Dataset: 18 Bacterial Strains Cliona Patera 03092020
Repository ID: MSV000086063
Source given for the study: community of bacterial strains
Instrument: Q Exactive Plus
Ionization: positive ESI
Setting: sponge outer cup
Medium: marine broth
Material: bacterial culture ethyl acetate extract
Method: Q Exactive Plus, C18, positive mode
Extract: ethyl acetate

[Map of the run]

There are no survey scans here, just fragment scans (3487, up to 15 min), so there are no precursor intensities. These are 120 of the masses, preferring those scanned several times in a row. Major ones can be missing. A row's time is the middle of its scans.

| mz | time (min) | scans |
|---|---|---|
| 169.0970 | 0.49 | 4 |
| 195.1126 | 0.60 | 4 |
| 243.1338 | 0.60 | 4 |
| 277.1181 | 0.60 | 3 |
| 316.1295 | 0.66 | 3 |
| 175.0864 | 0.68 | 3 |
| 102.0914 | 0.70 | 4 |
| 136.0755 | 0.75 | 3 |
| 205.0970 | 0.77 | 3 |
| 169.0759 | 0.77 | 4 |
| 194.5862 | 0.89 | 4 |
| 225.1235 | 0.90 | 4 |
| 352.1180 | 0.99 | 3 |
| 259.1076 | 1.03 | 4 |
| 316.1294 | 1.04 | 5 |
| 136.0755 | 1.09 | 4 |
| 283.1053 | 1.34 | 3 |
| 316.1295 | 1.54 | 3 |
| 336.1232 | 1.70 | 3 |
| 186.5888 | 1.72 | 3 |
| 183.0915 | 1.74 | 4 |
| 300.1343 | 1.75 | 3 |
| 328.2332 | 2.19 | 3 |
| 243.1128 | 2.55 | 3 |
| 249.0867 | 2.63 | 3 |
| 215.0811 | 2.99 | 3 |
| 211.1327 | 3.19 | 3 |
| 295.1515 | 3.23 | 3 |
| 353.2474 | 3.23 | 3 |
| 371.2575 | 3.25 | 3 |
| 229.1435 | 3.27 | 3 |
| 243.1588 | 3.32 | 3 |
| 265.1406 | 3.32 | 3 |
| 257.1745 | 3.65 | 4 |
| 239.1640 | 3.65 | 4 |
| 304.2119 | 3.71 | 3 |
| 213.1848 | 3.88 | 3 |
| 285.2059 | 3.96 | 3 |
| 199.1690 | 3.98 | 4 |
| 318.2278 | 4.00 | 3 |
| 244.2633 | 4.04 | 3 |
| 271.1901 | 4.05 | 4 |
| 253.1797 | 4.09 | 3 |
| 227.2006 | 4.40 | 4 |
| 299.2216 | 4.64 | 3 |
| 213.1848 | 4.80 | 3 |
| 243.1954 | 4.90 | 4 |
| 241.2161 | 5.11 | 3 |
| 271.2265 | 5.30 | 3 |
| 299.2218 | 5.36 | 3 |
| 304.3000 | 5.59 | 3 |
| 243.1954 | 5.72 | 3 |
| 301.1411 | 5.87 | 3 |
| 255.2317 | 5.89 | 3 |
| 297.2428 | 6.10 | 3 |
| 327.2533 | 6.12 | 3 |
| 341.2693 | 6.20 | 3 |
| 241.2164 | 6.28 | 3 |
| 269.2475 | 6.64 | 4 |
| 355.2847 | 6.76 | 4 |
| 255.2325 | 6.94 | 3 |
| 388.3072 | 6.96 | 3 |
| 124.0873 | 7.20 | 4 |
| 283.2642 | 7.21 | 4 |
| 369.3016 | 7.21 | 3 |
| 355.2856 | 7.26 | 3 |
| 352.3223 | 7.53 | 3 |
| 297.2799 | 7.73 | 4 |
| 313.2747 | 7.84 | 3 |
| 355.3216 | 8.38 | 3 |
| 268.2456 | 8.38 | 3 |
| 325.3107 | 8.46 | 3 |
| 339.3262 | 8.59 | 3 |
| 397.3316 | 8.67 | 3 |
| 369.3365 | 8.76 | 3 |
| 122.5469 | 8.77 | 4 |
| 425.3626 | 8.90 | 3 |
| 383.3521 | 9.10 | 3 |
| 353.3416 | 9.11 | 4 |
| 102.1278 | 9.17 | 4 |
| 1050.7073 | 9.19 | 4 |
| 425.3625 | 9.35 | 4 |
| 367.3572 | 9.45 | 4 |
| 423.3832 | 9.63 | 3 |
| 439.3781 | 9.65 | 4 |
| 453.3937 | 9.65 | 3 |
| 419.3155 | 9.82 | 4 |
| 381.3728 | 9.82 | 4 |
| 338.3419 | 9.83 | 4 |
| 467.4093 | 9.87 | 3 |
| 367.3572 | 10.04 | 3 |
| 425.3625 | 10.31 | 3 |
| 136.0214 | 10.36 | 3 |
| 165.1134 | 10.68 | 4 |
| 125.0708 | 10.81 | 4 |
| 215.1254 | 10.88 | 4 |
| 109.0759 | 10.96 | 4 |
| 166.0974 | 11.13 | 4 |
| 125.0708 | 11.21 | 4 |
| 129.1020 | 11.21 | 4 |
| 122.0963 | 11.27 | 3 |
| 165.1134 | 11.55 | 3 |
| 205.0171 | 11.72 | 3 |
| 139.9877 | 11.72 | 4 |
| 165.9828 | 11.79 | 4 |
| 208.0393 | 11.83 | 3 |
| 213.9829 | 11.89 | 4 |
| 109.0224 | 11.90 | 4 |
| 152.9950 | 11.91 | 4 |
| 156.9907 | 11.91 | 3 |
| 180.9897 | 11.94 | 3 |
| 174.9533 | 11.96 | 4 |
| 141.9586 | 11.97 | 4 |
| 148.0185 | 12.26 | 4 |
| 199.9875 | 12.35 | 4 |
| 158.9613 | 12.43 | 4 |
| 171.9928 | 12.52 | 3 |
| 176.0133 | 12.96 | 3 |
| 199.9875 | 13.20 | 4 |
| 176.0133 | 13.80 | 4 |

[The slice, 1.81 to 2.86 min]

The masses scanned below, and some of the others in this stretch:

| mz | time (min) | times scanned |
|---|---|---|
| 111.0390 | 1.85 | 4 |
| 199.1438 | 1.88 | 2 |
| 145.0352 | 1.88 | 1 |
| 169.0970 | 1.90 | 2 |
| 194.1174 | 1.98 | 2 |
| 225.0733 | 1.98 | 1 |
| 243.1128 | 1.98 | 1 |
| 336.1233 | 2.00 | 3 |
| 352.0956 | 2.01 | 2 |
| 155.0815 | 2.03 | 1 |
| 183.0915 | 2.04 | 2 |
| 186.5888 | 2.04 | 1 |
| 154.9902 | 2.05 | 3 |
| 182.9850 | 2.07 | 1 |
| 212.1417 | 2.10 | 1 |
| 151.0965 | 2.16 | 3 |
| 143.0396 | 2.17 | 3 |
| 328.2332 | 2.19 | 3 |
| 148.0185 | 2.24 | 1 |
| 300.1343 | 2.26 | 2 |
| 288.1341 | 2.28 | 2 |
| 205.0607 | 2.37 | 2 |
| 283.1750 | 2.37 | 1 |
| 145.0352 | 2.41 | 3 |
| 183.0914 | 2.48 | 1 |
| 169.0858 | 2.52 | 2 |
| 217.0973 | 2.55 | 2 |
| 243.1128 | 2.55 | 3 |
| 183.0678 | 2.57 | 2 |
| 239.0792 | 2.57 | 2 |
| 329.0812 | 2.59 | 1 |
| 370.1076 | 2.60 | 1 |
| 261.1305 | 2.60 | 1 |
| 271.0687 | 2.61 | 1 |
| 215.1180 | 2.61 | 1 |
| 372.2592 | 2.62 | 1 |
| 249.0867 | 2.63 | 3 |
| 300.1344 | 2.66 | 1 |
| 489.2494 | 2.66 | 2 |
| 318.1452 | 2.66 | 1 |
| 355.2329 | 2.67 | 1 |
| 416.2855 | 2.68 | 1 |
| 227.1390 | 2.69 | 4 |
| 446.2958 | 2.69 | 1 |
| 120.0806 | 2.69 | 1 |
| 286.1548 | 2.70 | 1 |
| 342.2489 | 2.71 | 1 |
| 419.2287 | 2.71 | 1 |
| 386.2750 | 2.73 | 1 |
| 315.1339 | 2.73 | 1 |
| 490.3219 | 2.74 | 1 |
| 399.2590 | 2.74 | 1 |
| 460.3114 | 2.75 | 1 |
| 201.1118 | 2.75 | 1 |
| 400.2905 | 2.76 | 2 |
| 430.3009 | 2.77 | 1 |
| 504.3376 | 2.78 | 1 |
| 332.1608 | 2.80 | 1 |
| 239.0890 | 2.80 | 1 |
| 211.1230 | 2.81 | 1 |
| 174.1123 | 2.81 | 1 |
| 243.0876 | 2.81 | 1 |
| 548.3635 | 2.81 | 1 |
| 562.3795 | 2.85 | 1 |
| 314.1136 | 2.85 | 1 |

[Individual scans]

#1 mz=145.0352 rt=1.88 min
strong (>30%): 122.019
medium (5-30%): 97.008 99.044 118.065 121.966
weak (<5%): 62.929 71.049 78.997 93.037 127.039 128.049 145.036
By mass alone: 99.044 C5H7O2+.

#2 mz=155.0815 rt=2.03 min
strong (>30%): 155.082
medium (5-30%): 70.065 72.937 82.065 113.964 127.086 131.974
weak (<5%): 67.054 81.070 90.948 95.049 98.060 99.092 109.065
Likely Cyclo-prolylglycine, O=C1NCC(=O)N2CCCC12 or a close isomer (C7H10N2O2, [M+H]+).

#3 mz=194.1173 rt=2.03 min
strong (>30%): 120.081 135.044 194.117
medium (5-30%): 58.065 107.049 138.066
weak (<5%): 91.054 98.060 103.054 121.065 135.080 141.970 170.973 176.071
C11H16NO2+; most likely C11H15NO2 as [M+H]+. No structure assigned.
Candidates for C11H15NO2 [M+H]+, with the chance of each:
- 3,4-Methylenedioxy-N-methylamphetamine (MDMA), CNC(C)Cc1ccc2c(c1)OCO2: 0.25
- other: 0.75
Assigned peaks:
- 194.117 C11H16NO2+ precursor
- 135.044 C8H7O2+ (C3H9N lost)
- 120.081 C8H10N+ (C3H6O2 lost)
- 107.049 C7H7O+ (C4H9NO lost)
- 58.065 C3H8N+

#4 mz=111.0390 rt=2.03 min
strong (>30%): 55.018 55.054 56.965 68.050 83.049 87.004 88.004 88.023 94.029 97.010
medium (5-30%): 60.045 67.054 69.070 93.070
By mass alone: 60.045 C2H6NO+.

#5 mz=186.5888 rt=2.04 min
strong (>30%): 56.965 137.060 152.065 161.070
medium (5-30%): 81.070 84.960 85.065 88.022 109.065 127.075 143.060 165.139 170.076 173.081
Not annotated.

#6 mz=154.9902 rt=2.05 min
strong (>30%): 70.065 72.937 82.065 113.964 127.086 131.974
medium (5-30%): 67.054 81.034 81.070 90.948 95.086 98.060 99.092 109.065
Reads as iron adduct ion (FeC4H7N2O+).

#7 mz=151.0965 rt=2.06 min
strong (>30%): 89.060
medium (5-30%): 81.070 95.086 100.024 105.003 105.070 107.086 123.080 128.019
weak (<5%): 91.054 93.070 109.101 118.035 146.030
[M+H]+ of C6H14O4; a weak lead is Triethylene glycol, OCCOCCOCCO or something close to it. Likely class: Organooxygen compounds.
Candidates for C6H14O4 [M+H]+, with the chance of each:
- Triethylene glycol, OCCOCCOCCO: 0.45
- other: 0.55
Assigned peaks:
- 89.060 C4H9O2+ (C2H6O2 lost)

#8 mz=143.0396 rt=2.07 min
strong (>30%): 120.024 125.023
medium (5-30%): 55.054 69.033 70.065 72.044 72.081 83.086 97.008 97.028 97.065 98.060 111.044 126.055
By mass alone: 98.060 C5H8NO+, 97.065 C6H9O+, 72.044 C3H6NO+, 70.065 C4H8N+, 69.033 C4H5O+.

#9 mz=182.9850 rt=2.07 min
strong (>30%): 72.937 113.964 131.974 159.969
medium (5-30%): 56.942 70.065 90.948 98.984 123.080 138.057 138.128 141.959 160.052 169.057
Likely inorganic or metal-containing ion.

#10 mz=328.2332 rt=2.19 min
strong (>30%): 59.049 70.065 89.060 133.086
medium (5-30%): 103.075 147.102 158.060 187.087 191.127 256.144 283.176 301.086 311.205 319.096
Ion formula probably C14H34NO7+.
Assigned peaks:
- 311.205 C14H31O7+ (NH3 lost)
- 283.176 C12H27O7+ (C2H7N lost)
- 147.102 C7H15O3+
- 133.086 C6H13O3+
- 103.075 C5H11O2+
- 89.060 C4H9O2+
- 59.049 C3H7O+

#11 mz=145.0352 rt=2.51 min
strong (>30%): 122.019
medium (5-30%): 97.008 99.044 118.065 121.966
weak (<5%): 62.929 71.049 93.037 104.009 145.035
By mass alone: 99.044 C5H7O2+.

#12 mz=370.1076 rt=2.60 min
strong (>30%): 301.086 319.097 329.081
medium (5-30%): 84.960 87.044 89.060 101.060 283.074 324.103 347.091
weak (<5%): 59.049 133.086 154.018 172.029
Ranked ion formulas (unconfirmed): C15H20N3O6S+ 0.17. By mass alone: 101.060 C5H9O2+, 89.060 C4H9O2+, 87.044 C4H7O2+.

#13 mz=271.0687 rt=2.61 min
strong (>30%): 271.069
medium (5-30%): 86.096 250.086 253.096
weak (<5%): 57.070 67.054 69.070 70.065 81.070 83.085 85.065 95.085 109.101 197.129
Composition C12H12N2NaO4+; not identified further. This ion alone may not settle the call.

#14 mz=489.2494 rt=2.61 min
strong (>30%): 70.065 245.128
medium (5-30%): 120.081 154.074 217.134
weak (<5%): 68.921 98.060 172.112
Composition C28H33N4O4+; not identified further. Likely class: Carboxylic acids and derivatives.
Assigned peaks:
- 245.128 C14H17N2O2+
- 217.134 C13H17N2O+
- 154.074 C7H10N2O2+•
- 120.081 C8H10N+
- 70.065 C4H8N+

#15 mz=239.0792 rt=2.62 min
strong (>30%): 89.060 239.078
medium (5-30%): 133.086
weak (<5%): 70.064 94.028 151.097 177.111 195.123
C12H12N2NaO2+; most likely C12H12N2O2 as [M+Na]+. No structure assigned. This ion alone may not settle the call.

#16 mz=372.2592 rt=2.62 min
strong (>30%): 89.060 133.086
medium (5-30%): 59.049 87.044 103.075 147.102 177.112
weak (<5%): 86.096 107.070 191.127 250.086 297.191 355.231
C16H38NO8+; most likely C16H34O8 as [M+NH4]+. No structure assigned. Likely class: Organooxygen compounds.
Candidates for C16H34O8 [M+NH4]+, with the chance of each:
- COCCOCCOCCOCCOCCOCCOCCOC: 0.08
- CC(O)COC(C)COCCOCCOCCOCCOCCO (in silico): 0.06
- OCCCOCCOCCOCCOCCOCCOCCCO: 0.04
- other: 0.82
Assigned peaks:
- 191.127 C9H19O4+
- 177.112 C8H17O4+
- 147.102 C7H15O3+
- 133.086 C6H13O3+
- 103.075 C5H11O2+
- 89.060 C4H9O2+
- 87.044 C4H7O2+
- 59.049 C3H7O+

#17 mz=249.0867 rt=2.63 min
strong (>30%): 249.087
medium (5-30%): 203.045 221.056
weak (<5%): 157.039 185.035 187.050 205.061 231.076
C12H13N2O4+; most likely C12H12N2O4 as [M+H]+. No structure assigned.
Candidates for C12H12N2O4 [M+H]+, with the chance of each:
- Hydroxynalidixic acid, CCn1cc(C(=O)O)c(=O)c2ccc(CO)nc21: 0.10
- CCn1cc(C(=O)O)c(=O)c2cc(O)c(C)nc21: 0.04
- other: 0.86
Assigned peaks:
- 249.087 C12H13N2O4+ precursor
- 231.076 C12H11N2O3+ (H2O lost)
- 221.056 C10H9N2O4+ (C2H4 lost)
- 205.061 C10H9N2O3+ (C2H4O lost)
- 203.045 C10H7N2O3+ (C2H6O lost)
- 187.050 C10H7N2O2+ (C2H6O2 lost)
- 157.039 C9H5N2O+ (C3H8O3 lost)

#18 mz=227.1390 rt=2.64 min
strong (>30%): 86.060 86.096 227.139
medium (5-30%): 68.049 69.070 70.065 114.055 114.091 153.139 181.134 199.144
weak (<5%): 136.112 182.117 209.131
C11H18N2O3, [M+H]+: cyclo(L-Leu-L-4-Hyp) or an isomer (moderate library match). CC(C)CC1NC(=O)C2CC(O)CN2C1=O. Belongs to Carboxylic acids and derivatives.
Assigned peaks:
- 227.139 C11H19N2O3+ precursor
- 199.144 C10H19N2O2+ (CO lost)
- 181.134 C10H17N2O+ (CH2O2 lost)
- 153.139 C9H17N2+ (C2H2O3 lost)
- 136.112 C9H14N+ (C2H5NO3 lost)
- 114.091 C6H12NO+
- 114.055 C5H8NO2+
- 86.096 C5H12N+
- 86.060 C4H8NO+
- 68.049 C4H6N+

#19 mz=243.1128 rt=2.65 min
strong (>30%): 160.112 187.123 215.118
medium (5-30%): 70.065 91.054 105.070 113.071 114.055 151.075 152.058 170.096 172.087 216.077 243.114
Composition C14H15N2O2+; not identified further. Likely class: Carboxylic acids and derivatives.
Assigned peaks:
- 243.114 C14H15N2O2+ precursor
- 215.118 C13H15N2O+ (CO lost)
- 187.123 C12H15N2+ (C2O2 lost)
- 170.096 C12H12N+ (C2H3NO2 lost)
- 160.112 C11H14N+ (C3HNO2 lost)
- 152.058 C7H8N2O2+•
- 151.075 C9H11O2+ (C5H4N2 lost)
- 114.055 C5H8NO2+
- 113.071 C5H9N2O+
- 105.070 C8H9+
- 91.054 C7H7+
- 70.065 C4H8N+

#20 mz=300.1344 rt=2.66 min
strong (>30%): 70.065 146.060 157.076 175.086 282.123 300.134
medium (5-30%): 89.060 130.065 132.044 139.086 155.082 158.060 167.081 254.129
Composition C16H18N3O3+; not identified further. Likely class: Indoles and derivatives.
Assigned peaks:
- 300.134 C16H18N3O3+ precursor
- 282.123 C16H16N3O2+ (H2O lost)
- 254.129 C15H16N3O+ (CH2O2 lost)
- 175.086 C10H11N2O+
- 167.081 C8H11N2O2+
- 158.060 C10H8NO+
- 157.076 C10H9N2+
- 155.082 C7H11N2O2+
- 146.060 C9H8NO+
- 139.086 C7H11N2O+
- 132.044 C8H6NO+
- 130.065 C9H8N+
- 70.065 C4H8N+

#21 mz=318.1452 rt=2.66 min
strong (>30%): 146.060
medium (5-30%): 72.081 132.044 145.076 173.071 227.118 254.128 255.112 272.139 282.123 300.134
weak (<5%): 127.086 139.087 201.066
C16H20N3O4+; most likely C16H19N3O4 as [M+H]+. No structure assigned.
Assigned peaks:
- 300.134 C16H18N3O3+ (H2O lost)
- 282.123 C16H16N3O2+ (2 H2O lost)
- 272.139 C15H18N3O2+ (CH2O2 lost)
- 255.112 C15H15N2O2+ (CH5NO2 lost)
- 254.128 C15H16N3O+ (CH2O2 + H2O lost)
- 227.118 C14H15N2O+ (C2H5NO3 lost)
- 201.066 C11H9N2O2+
- 173.071 C10H9N2O+
- 146.060 C9H8NO+
- 145.076 C9H9N2+
- 139.087 C7H11N2O+
- 132.044 C8H6NO+
- 127.086 C6H11N2O+
- 72.081 C4H10N+

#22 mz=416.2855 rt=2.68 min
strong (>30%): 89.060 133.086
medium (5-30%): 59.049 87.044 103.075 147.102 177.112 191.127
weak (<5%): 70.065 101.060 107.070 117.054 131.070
C18H42NO9+; most likely C18H38O9 as [M+NH4]+. No structure assigned. Likely class: Organooxygen compounds.
Candidates for C18H38O9 [M+NH4]+, with the chance of each:
- CC(O)COC(C)COCCOCCOCCOCCOCCOCCO (in silico): 0.13
- COCCOCCOCCOCCOCCOCCOCCOCCCO: 0.05
- COCCOCCOCCOCCOCCOCCOCCOCCOC: 0.05
- CC(CO)OCC(C)OCCOCCOCCOCCOCCOCCO (in silico): 0.03
- other: 0.74
Assigned peaks:
- 191.127 C9H19O4+
- 177.112 C8H17O4+
- 147.102 C7H15O3+
- 133.086 C6H13O3+
- 103.075 C5H11O2+
- 89.060 C4H9O2+
- 87.044 C4H7O2+
- 59.049 C3H7O+

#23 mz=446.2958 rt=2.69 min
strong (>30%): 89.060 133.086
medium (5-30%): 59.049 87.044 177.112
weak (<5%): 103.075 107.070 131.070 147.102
C19H44NO10+; most likely C19H40O10 as [M+NH4]+. No structure assigned. Likely class: Organooxygen compounds.
Candidates for C19H40O10 [M+NH4]+, with the chance of each:
- CC(O)COCCOCCOCCOCCOCCOCCOCCOCCO: 0.27
- CC(CO)OCCOCCOCCOCCOCCOCCOCCOCCO (in silico): 0.09
- nonaethylene glycol monomethyl ether, COCCOCCOCCOCCOCCOCCOCCOCCOCCO: 0.07
- OCCCOCCOCCOCCOCCOCCOCCOCCOCCO (in silico): 0.04
- other: 0.53
Assigned peaks:
- 177.112 C8H17O4+
- 133.086 C6H13O3+
- 89.060 C4H9O2+
- 87.044 C4H7O2+
- 59.049 C3H7O+

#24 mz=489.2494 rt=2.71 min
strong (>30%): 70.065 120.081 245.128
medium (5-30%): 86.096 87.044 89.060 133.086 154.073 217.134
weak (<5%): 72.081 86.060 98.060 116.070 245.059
Composition C28H33N4O4+; not identified further. Likely class: Carboxylic acids and derivatives.
Assigned peaks:
- 245.128 C14H17N2O2+
- 217.134 C13H17N2O+
- 120.081 C8H10N+
- 116.070 C5H10NO2+
- 98.060 C5H8NO+
- 87.044 C4H7O2+
- 86.096 C5H12N+
- 86.060 C4H8NO+
- 70.065 C4H8N+

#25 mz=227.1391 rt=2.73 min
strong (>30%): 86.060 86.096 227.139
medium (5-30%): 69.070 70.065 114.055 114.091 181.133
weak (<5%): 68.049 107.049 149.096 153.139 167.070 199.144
Level 3: C11H18N2O3 | [M+H]+ | cyclo(L-Leu-L-4-Hyp) or isomer | CC(C)CC1NC(=O)C2CC(O)CN2C1=O. Compound class: Organic acids and derivatives / Carboxylic acids and derivatives.
Assigned peaks:
- 227.139 C11H19N2O3+ precursor
- 199.144 C10H19N2O2+ (CO lost)
- 181.133 C10H17N2O+ (CH2O2 lost)
- 153.139 C9H17N2+ (C2H2O3 lost)
- 114.091 C6H12NO+
- 114.055 C5H8NO2+
- 86.096 C5H12N+
- 86.060 C4H8NO+
- 70.065 C4H8N+
- 69.070 C5H9+
- 68.049 C4H6N+

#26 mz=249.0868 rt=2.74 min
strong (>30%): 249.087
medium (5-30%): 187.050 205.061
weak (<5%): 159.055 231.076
C12H13N2O4+; most likely C12H12N2O4 as [M+H]+. No structure assigned.
Candidates for C12H12N2O4 [M+H]+, with the chance of each:
- Cc1ccc2c(=O)c(C(=O)O)cn(CCO)c2n1: 0.18
- Cc1ccc2c(=O)c(C(=O)O)cn(C(C)O)c2n1 (in silico): 0.12
- O=C(OCCO)c1cc(=O)n(-c2ccccc2)[nH]1 (in silico): 0.03
- other: 0.67
Assigned peaks:
- 249.087 C12H13N2O4+ precursor
- 231.076 C12H11N2O3+ (H2O lost)
- 205.061 C10H9N2O3+ (C2H4O lost)
- 187.050 C10H7N2O2+ (C2H6O2 lost)
- 159.055 C9H7N2O+ (C3H6O3 lost)

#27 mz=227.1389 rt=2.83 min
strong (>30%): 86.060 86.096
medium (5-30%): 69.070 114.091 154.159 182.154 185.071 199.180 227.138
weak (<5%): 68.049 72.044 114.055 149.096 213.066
Level 3: C11H18N2O3 | [M+H]+ | cyclo(L-Leu-L-4-Hyp) or isomer | CC(C)CC1NC(=O)C2CC(O)CN2C1=O. Compound class: Organic acids and derivatives > Carboxylic acids and derivatives.
Assigned peaks:
- 227.138 C11H19N2O3+ precursor
- 114.091 C6H12NO+
- 114.055 C5H8NO2+
- 86.096 C5H12N+
- 86.060 C4H8NO+
- 72.044 C3H6NO+
- 69.070 C5H9+
- 68.049 C4H6N+

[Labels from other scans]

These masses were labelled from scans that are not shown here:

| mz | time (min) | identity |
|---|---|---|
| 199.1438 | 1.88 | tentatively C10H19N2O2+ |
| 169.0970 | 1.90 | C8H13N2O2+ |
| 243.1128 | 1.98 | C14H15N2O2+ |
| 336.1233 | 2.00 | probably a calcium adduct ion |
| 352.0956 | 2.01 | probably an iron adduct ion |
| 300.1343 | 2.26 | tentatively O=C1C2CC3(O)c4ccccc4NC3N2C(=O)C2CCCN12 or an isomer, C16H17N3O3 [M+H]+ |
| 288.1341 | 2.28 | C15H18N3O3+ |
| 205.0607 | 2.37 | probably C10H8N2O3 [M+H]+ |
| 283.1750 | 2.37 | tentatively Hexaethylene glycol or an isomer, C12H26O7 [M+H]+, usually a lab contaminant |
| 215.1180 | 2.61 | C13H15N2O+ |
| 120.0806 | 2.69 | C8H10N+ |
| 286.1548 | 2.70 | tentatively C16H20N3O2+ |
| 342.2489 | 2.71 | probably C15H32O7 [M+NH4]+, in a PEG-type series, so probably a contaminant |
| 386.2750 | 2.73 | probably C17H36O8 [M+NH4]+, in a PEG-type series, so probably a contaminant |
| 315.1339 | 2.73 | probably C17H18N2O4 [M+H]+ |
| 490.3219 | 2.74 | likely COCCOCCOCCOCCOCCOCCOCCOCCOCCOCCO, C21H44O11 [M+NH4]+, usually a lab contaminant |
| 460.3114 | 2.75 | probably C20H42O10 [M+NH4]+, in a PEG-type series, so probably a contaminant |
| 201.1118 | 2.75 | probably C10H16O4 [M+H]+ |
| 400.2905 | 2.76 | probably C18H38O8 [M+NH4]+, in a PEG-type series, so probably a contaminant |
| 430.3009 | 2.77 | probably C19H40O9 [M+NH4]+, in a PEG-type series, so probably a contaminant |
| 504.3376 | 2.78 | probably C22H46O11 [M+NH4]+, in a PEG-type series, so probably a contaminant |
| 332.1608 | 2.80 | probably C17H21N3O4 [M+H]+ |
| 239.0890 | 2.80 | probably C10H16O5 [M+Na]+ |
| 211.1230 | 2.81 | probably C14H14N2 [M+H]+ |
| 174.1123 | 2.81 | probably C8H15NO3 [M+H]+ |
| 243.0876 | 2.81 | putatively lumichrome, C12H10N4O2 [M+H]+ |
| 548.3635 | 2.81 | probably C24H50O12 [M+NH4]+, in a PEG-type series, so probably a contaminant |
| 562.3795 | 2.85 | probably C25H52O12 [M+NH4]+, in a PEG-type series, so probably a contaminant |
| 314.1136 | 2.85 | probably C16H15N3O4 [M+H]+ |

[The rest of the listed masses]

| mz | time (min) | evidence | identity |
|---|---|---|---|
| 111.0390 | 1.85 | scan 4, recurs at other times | unlabelled (perhaps background, or a peak's tail) |
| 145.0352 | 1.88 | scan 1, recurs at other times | unlabelled (perhaps background, or a peak's tail) |
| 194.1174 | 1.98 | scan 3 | probably C11H15NO2 [M+H]+ |
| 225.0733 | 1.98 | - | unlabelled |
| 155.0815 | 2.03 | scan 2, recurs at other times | likely Cyclo-prolylglycine or an isomer, C7H10N2O2 [M+H]+ (perhaps background, or a peak's tail) |
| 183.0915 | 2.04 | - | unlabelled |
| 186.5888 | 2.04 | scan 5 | unlabelled |
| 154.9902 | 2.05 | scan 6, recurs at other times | probably an iron adduct ion (perhaps background, or a peak's tail) |
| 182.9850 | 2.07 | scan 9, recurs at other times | probably an inorganic or metal-containing ion (perhaps background, or a peak's tail) |
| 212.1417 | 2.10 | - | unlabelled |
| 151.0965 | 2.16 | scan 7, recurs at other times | tentatively Triethylene glycol or an isomer, C6H14O4 [M+H]+, usually a lab contaminant (perhaps background, or a peak's tail) |
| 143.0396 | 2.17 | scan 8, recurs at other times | unlabelled (perhaps background, or a peak's tail) |
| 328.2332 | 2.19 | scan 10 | tentatively C14H34NO7+, in a PEG-type series, so probably a contaminant |
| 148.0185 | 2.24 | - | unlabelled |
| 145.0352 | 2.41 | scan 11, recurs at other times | unlabelled (perhaps background, or a peak's tail) |
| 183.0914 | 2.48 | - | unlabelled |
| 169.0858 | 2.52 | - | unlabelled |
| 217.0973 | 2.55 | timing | probably [M+H]+ of the molecule that gives 239.0792 (C12H12N2O2) |
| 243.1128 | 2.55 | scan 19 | C14H15N2O2+ |
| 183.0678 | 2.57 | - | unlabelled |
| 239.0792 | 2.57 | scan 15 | probably C12H12N2O2 [M+Na]+ |
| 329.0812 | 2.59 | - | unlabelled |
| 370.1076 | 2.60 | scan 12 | unlabelled |
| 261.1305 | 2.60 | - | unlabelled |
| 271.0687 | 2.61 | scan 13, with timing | probably [M+Na]+ of the molecule that gives 249.0867 (C12H12N2O4) |
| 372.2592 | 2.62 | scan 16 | probably C16H34O8 [M+NH4]+, in a PEG-type series, so probably a contaminant |
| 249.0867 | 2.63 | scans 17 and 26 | probably C12H12N2O4 [M+H]+ |
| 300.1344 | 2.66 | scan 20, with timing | probably [M+H-H2O]+ of the molecule that gives 318.1452 (C16H19N3O4) |
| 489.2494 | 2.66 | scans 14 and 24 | C28H33N4O4+ |
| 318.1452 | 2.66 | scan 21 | probably C16H19N3O4 [M+H]+ |
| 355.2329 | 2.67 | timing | probably [M+H]+ of the molecule that gives 372.2592 (C16H34O8), in a PEG-type series, so probably a contaminant |
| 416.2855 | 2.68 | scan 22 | probably C18H38O9 [M+NH4]+, in a PEG-type series, so probably a contaminant |
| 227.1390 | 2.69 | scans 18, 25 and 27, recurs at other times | tentatively cyclo(L-Leu-L-4-Hyp) or an isomer, C11H18N2O3 [M+H]+ (perhaps background, or a peak's tail) |
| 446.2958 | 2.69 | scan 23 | probably C19H40O10 [M+NH4]+ |
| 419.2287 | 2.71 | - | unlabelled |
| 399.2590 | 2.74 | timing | probably [M+H]+ of the molecule that gives 416.2855 (C18H38O9), in a PEG-type series, so probably a contaminant |

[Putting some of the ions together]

- At 2.57 min, 2 masses probably come from one molecule, C12H12N2O2: 239.0792 [M+Na]+ and 217.0973 [M+H]+.
- At 2.62 min, 2 masses probably come from one molecule, C16H34O8, in a PEG-type series, so probably a contaminant: 372.2592 [M+NH4]+ and 355.2329 [M+H]+.
- At 2.63 min, 2 masses probably come from one molecule, C12H12N2O4: 249.0867 [M+H]+ and 271.0687 [M+Na]+.
- At 2.66 min, 2 masses probably come from one molecule, C16H19N3O4: 318.1452 [M+H]+ and 300.1344 [M+H-H2O]+.
- At 2.68 min, 2 masses probably come from one molecule, C18H38O9, in a PEG-type series, so probably a contaminant: 416.2855 [M+NH4]+ and 399.2590 [M+H]+.